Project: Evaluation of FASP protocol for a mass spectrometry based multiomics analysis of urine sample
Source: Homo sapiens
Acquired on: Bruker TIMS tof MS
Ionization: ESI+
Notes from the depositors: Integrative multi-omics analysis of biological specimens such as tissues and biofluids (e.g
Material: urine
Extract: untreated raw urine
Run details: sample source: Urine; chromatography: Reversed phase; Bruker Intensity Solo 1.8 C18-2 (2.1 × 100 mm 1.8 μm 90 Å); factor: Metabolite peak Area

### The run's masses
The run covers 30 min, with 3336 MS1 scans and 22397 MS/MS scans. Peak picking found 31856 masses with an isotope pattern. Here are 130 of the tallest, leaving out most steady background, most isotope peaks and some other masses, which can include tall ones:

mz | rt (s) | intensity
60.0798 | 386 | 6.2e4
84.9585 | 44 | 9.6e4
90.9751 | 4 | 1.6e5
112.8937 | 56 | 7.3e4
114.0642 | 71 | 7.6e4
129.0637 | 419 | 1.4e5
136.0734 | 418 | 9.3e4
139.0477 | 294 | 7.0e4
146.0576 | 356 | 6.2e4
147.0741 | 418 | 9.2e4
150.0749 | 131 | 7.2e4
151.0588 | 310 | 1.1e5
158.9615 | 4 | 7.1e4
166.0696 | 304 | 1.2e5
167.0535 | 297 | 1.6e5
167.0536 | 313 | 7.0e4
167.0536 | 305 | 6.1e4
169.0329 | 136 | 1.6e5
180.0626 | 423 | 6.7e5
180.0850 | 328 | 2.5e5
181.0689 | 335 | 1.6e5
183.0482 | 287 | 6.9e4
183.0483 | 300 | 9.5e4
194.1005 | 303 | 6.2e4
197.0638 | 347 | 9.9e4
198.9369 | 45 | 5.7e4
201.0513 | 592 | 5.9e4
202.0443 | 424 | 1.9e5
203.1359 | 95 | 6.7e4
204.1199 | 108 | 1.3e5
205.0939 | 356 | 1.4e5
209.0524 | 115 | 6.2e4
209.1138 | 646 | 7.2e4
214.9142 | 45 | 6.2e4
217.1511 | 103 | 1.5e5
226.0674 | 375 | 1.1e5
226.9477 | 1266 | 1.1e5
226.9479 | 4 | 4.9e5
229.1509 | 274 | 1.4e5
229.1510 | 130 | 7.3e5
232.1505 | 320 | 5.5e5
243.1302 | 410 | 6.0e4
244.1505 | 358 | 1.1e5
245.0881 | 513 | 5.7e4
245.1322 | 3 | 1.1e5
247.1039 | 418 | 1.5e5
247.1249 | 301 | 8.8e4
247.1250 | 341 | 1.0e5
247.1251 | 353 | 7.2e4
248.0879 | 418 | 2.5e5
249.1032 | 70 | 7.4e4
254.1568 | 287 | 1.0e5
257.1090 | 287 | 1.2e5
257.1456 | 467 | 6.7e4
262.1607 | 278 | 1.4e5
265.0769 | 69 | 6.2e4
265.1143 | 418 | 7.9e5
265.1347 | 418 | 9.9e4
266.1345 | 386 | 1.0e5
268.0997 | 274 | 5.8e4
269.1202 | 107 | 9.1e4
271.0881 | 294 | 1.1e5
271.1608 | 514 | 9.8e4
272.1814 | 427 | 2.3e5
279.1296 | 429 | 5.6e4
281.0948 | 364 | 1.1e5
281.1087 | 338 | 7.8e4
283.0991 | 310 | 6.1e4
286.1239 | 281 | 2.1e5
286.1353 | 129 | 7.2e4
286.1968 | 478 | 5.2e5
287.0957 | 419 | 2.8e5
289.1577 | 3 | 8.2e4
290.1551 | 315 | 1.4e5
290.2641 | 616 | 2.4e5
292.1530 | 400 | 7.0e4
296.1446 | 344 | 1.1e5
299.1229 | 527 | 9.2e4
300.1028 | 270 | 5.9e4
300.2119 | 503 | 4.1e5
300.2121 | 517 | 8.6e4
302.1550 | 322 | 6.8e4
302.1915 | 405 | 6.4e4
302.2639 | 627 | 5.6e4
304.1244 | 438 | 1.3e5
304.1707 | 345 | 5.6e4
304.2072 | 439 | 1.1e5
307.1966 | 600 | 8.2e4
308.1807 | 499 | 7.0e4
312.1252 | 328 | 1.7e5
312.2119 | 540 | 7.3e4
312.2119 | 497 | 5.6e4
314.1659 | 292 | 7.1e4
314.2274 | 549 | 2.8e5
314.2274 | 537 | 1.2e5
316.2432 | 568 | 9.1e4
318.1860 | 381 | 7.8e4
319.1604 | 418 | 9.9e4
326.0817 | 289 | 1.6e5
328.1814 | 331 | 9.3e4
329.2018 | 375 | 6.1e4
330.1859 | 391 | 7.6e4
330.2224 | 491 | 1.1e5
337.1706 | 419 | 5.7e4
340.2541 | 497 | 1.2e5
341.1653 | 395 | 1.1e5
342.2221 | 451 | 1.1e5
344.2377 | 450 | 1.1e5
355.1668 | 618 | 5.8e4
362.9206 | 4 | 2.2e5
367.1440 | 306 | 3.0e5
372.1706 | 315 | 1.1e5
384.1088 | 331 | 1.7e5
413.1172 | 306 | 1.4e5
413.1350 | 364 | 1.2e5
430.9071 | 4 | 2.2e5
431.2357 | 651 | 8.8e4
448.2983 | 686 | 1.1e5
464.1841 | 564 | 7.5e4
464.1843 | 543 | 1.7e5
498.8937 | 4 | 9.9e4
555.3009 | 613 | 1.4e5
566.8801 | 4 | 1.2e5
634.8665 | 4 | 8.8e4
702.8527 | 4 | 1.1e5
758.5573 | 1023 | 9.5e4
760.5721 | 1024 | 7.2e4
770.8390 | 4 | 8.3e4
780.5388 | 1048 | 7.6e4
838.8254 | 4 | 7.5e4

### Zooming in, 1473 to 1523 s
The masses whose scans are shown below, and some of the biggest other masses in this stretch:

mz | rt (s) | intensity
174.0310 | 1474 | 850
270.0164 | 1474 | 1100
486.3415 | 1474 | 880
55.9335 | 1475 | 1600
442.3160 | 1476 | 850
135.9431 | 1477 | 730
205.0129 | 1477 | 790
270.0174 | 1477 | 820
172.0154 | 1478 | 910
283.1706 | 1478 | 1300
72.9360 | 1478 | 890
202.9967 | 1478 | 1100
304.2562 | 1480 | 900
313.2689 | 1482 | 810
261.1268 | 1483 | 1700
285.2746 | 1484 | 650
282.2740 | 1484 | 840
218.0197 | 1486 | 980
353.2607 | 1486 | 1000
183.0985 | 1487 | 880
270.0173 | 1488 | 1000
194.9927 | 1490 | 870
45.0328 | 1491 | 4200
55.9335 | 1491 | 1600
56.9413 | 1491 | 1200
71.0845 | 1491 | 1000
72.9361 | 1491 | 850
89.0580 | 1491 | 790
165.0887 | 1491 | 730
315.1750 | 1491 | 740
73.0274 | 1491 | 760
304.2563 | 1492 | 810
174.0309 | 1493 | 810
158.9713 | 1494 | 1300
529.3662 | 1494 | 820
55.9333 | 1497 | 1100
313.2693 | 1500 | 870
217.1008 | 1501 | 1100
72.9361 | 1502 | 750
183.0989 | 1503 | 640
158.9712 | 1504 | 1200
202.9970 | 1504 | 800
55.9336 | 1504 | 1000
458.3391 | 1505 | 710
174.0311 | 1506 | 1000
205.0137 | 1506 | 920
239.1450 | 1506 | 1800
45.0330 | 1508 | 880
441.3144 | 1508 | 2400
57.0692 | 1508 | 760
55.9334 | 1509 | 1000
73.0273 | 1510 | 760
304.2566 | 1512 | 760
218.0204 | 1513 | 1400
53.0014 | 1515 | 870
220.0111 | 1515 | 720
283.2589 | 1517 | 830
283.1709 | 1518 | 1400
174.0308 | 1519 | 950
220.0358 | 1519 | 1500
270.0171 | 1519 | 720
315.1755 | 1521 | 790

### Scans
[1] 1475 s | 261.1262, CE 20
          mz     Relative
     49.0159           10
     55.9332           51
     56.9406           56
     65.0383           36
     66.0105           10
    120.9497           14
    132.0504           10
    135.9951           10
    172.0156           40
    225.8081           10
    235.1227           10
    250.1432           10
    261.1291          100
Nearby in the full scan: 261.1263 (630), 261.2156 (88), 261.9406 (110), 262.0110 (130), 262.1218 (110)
Tentative composition C10H22NaO6+. Another ion of the same compound would help confirm this. Some main peaks are unassigned, so the spectrum may be mixed.

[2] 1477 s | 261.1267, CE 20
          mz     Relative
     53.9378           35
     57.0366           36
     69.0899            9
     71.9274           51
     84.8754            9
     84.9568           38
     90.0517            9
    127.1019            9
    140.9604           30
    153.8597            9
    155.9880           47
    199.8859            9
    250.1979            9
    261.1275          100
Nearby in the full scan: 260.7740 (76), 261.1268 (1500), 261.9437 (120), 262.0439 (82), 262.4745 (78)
Tentative composition C10H22NaO6+. Another ion of the same compound would help confirm this. Some main peaks are unassigned, so the spectrum may be mixed.

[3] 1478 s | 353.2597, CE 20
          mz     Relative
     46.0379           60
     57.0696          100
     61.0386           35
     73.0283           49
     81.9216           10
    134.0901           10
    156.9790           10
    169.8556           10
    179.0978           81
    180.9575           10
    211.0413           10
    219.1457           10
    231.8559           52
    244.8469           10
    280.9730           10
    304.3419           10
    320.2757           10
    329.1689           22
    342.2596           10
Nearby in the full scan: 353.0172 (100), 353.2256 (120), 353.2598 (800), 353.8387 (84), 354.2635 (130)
Fragments with one fitting formula: 73.0283 C3H5O2+, 57.0696 C4H9+. Formula: undetermined. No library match.

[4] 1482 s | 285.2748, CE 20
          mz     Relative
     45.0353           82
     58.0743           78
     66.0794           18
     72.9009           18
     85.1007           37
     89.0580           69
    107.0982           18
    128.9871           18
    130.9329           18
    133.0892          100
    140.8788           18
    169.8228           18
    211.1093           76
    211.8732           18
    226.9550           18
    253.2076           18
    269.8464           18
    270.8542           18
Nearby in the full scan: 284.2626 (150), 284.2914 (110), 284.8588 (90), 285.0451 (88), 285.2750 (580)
Fragments with one fitting formula: 89.0580 C4H9O2+, 85.1007 C6H13+. Formula: undetermined. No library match.

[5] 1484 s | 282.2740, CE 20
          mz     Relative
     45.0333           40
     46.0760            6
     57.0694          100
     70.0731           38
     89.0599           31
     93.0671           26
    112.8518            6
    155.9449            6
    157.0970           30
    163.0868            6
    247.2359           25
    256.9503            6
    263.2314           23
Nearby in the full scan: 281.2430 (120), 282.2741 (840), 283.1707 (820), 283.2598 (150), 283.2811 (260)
Tentative composition C18H36NO+. A better scan would help confirm this.

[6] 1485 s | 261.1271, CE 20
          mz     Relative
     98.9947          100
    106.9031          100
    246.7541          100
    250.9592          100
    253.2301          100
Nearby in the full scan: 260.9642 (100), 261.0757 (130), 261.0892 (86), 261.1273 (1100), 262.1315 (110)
Tentative composition C10H22NaO6+. Another ion of the same compound would help confirm this. Some main peaks are unassigned, so the spectrum may be mixed.

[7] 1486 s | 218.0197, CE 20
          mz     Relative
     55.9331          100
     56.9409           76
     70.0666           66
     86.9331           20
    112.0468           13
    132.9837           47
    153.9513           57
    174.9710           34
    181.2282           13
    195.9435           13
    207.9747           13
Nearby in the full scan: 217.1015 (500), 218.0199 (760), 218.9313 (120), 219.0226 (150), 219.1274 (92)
Likely inorganic or metal-containing ion. Confidence 0.65.

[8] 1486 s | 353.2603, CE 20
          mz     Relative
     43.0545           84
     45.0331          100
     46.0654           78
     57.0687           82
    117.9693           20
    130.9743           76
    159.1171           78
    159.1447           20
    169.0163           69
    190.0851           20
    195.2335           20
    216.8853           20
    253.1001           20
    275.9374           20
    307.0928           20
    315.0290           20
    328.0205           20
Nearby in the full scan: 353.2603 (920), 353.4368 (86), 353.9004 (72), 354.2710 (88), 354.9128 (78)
Fragments with one fitting formula: 57.0687 C4H9+, 46.0654 C2H8N+, 45.0331 C2H5O+, 43.0545 C3H7+. Candidate ion formulas, none certain: C20H37N2OS+, score 0.12. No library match.

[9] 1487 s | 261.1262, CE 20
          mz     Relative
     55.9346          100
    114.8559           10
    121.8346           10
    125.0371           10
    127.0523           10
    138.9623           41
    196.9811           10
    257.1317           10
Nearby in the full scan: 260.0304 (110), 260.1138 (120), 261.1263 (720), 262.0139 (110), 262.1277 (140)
Tentative composition C10H22NaO6+. Another ion of the same compound would help confirm this. Some main peaks are unassigned, so the spectrum may be mixed.

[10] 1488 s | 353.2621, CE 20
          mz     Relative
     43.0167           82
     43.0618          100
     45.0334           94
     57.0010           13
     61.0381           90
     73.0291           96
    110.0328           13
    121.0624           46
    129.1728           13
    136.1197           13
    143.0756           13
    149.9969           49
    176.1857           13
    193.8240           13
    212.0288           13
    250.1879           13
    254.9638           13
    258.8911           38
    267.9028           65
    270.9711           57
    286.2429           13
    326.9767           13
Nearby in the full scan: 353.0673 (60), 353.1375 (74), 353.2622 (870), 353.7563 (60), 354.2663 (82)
Fragments with one fitting formula: 73.0291 C3H5O2+, 45.0334 C2H5O+, 43.0167 C2H3O+. Formula: undetermined. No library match.

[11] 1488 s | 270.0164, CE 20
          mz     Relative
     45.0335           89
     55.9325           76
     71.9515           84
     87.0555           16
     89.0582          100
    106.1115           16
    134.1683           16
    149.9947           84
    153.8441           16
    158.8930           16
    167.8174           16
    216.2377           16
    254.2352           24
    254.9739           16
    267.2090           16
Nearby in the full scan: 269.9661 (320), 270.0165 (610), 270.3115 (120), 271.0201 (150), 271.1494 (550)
Fragments with one fitting formula: 45.0335 C2H5O+. Formula: undetermined. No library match.

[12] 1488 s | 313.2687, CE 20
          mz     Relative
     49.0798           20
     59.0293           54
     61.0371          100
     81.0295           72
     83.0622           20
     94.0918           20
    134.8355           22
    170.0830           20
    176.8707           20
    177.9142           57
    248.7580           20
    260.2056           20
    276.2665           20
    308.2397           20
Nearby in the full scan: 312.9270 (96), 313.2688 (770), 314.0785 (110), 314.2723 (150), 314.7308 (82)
Tentative composition C19H37O3+. A better scan would help confirm this. Some main peaks are unassigned, so the spectrum may be mixed.

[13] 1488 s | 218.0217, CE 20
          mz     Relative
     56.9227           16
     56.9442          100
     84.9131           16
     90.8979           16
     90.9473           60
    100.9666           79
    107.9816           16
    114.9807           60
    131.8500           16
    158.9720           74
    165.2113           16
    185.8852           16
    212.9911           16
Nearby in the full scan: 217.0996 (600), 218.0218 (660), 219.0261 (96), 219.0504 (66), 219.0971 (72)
Likely inorganic or metal-containing ion. Confidence 0.65.

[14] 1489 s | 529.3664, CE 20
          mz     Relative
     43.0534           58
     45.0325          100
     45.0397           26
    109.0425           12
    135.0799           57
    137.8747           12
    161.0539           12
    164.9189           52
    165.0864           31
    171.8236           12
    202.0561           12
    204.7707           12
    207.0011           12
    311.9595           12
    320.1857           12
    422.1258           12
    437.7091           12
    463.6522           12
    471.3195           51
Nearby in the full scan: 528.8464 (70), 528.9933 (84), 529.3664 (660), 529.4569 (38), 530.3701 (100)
Fragments with one fitting formula: 45.0325 C2H5O+, 43.0534 C3H7+. Formula: undetermined. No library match.

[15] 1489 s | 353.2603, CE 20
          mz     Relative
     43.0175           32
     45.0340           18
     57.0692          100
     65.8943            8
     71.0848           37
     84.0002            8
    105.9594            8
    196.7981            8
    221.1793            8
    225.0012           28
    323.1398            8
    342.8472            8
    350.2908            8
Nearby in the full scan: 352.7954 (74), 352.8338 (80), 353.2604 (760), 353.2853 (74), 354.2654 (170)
Fragments with one fitting formula: 71.0848 C5H11+, 57.0692 C4H9+, 45.0340 C2H5O+, 43.0175 C2H3O+. Formula: undetermined. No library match.

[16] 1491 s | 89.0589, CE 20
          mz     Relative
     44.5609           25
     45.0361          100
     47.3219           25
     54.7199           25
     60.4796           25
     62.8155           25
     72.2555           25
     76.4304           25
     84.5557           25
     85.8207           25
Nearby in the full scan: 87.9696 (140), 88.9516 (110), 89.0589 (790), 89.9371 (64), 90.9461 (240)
Ion formula C4H9O2+; adduct and structure open. Possibly formed in the source. Some main peaks are unassigned, so the spectrum may be mixed.

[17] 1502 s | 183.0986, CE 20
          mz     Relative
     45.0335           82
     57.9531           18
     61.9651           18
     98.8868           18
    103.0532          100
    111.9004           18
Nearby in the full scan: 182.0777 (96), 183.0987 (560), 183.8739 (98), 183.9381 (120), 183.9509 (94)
Fragments with one fitting formula: 45.0335 C2H5O+. Candidate ion formulas, none certain: C10H15O3+, score 0.11. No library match.

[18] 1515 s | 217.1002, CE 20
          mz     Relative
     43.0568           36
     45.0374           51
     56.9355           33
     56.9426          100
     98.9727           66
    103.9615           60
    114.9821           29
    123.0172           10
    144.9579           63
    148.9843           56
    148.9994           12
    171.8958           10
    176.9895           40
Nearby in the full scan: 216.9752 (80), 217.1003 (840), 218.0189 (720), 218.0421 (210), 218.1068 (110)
Likely inorganic or metal-containing ion. A better scan would help confirm this. Confidence 0.76.

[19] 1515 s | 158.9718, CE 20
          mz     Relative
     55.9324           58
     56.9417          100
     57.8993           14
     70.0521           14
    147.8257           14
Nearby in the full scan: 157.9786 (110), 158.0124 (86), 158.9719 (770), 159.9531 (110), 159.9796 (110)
Likely inorganic or metal-containing ion. Confidence 0.65.

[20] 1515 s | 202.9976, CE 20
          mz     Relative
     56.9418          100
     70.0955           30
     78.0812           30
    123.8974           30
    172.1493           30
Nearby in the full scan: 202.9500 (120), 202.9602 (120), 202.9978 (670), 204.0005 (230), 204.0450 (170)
Likely inorganic or metal-containing ion. A better scan would help confirm this. Confidence 0.78.

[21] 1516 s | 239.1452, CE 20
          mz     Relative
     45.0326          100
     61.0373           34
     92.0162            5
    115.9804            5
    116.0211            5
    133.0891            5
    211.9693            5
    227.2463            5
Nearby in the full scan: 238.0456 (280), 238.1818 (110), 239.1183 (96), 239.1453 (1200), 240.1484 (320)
Ion C10H23O6+, likely [M+H]+ of C10H22O6; structure open. A better scan would help confirm this. Confidence 0.92.
Assigned peaks:
45.0326 C2H5O+ (loss of C8H18O5)
Chance of each structure for C10H22O6 [M+H]+:
46% pentaethylene glycol, OCCOCCOCCOCCOCCO
54% not listed

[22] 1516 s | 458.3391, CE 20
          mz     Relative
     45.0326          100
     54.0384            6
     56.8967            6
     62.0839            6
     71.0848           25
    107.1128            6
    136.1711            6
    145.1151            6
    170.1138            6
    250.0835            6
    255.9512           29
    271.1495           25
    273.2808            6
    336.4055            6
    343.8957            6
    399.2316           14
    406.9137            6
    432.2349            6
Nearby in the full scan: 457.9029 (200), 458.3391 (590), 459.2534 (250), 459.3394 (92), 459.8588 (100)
Tentative composition C25H48NO6+. Another ion of the same compound would help confirm this. Confidence 0.71.
Assigned peaks:
45.0326 C2H5O+
71.0848 C5H11+
271.1495 C14H23O5+ (loss of C11H25NO)

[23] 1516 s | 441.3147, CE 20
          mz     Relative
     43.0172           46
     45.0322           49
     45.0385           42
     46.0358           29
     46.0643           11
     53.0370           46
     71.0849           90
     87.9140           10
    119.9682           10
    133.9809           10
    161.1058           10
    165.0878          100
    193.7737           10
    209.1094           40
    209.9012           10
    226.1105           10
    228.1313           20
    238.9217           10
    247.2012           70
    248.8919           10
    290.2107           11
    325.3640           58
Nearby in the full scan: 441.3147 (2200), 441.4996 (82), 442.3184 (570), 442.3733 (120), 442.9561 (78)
Tentative composition C25H45O6+. A better scan would help confirm this. Some main peaks are unassigned, so the spectrum may be mixed.

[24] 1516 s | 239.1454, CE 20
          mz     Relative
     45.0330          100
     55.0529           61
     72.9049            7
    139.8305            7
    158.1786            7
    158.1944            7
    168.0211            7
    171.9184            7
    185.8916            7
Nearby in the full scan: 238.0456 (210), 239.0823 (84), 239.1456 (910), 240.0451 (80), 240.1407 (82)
[M+H]+ of C10H22O6, probably pentaethylene glycol, OCCOCCOCCOCCOCCO. Confidence 0.76. Class: Organooxygen compounds. A better scan would help confirm this.
Assigned peaks:
45.0330 C2H5O+ (loss of C8H18O5)
55.0529 C4H7+
Chance of each structure for C10H22O6 [M+H]+:
76% pentaethylene glycol, OCCOCCOCCOCCOCCO
24% not listed

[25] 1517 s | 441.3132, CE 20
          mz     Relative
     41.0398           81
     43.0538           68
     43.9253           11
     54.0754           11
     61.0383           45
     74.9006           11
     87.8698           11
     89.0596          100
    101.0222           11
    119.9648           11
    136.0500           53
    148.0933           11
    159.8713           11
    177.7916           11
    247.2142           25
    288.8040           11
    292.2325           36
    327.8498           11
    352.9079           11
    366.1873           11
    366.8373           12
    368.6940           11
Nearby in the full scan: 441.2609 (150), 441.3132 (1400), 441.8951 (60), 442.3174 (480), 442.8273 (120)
Tentative composition C25H45O6+. A better scan would help confirm this. Confidence 0.73.
Assigned peaks:
41.0398 C3H5+
43.0538 C3H7+
101.0222 C4H5O3+
Chance of each structure for C25H44O6 [M+H]+:
29% CCCCCCCCCc1ccc(OCCOCCOCCOCCOCCO)cc1
4% CCCCCCCCCc1ccccc1OCCOCCOCCOCCOCCO
67% not listed

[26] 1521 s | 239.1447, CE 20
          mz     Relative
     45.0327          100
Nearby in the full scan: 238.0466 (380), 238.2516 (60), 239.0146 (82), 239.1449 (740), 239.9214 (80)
[M+H]+ of C10H22O6, probably pentaethylene glycol, OCCOCCOCCOCCOCCO. Confidence 0.75. Class: Organooxygen compounds. A better scan would help confirm this.
Assigned peaks:
45.0327 C2H5O+ (loss of C8H18O5)
Chance of each structure for C10H22O6 [M+H]+:
75% pentaethylene glycol, OCCOCCOCCOCCOCCO
25% not listed

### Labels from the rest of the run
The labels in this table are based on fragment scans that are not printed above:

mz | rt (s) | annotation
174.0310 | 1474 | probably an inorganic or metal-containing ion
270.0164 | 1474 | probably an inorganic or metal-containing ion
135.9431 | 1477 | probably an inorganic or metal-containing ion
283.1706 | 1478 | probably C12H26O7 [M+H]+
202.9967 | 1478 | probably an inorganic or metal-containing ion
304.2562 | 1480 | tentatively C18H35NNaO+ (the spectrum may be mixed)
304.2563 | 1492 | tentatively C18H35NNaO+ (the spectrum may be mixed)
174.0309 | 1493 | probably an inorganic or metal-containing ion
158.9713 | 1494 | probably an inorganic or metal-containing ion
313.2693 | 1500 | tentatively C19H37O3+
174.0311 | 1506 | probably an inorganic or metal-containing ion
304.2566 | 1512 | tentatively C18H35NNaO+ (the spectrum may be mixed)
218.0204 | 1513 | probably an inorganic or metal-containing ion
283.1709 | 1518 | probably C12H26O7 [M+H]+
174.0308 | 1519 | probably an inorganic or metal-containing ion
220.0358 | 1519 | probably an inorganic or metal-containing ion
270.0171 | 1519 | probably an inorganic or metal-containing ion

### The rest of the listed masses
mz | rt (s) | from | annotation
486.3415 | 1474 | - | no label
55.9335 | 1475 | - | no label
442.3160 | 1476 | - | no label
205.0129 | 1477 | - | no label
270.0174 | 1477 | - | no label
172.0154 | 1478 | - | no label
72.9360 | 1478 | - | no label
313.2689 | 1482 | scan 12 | tentatively C19H37O3+ (the spectrum may be mixed)
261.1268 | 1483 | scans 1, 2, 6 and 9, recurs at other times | tentatively C10H22NaO6+ (the spectrum may be mixed) (perhaps background, or a peak's tail)
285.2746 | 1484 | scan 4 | no label
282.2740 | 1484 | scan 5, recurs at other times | tentatively C18H36NO+ (perhaps background, or a peak's tail)
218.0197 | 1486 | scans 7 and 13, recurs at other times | probably an inorganic or metal-containing ion (perhaps background, or a peak's tail)
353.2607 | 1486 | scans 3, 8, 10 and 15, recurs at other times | no label (perhaps background, or a peak's tail)
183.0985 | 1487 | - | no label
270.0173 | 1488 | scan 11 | no label
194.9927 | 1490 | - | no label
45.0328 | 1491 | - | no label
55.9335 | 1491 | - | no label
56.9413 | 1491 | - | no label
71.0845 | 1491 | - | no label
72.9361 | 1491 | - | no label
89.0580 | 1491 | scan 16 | probably C4H9O2+ (the spectrum may be mixed)
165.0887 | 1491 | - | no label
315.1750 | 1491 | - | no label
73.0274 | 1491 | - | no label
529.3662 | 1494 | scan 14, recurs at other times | no label (perhaps background, or a peak's tail)
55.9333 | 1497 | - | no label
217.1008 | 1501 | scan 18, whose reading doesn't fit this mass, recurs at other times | no label (perhaps background, or a peak's tail)
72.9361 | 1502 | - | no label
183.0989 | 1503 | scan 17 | no label
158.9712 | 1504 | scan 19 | probably an inorganic or metal-containing ion
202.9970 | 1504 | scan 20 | probably an inorganic or metal-containing ion
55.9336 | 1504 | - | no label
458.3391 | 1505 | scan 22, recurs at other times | tentatively C25H48NO6+ (perhaps background, or a peak's tail)
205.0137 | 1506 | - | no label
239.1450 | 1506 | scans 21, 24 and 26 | likely pentaethylene glycol, C10H22O6 [M+H]+, usually a lab contaminant
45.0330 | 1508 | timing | probably an in-source fragment of the molecule that gives 239.1450 (likely pentaethylene glycol), usually a lab contaminant
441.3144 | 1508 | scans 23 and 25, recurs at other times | tentatively C25H45O6+ (the spectrum may be mixed) (perhaps background, or a peak's tail)
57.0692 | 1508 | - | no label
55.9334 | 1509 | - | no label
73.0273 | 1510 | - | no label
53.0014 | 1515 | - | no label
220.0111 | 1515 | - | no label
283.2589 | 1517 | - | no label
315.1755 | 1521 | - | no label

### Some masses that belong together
- At 1506 s, 2 masses probably come from one molecule, likely pentaethylene glycol (C10H22O6), usually a lab contaminant: 239.1450 [M+H]+ and 45.0330 fragment.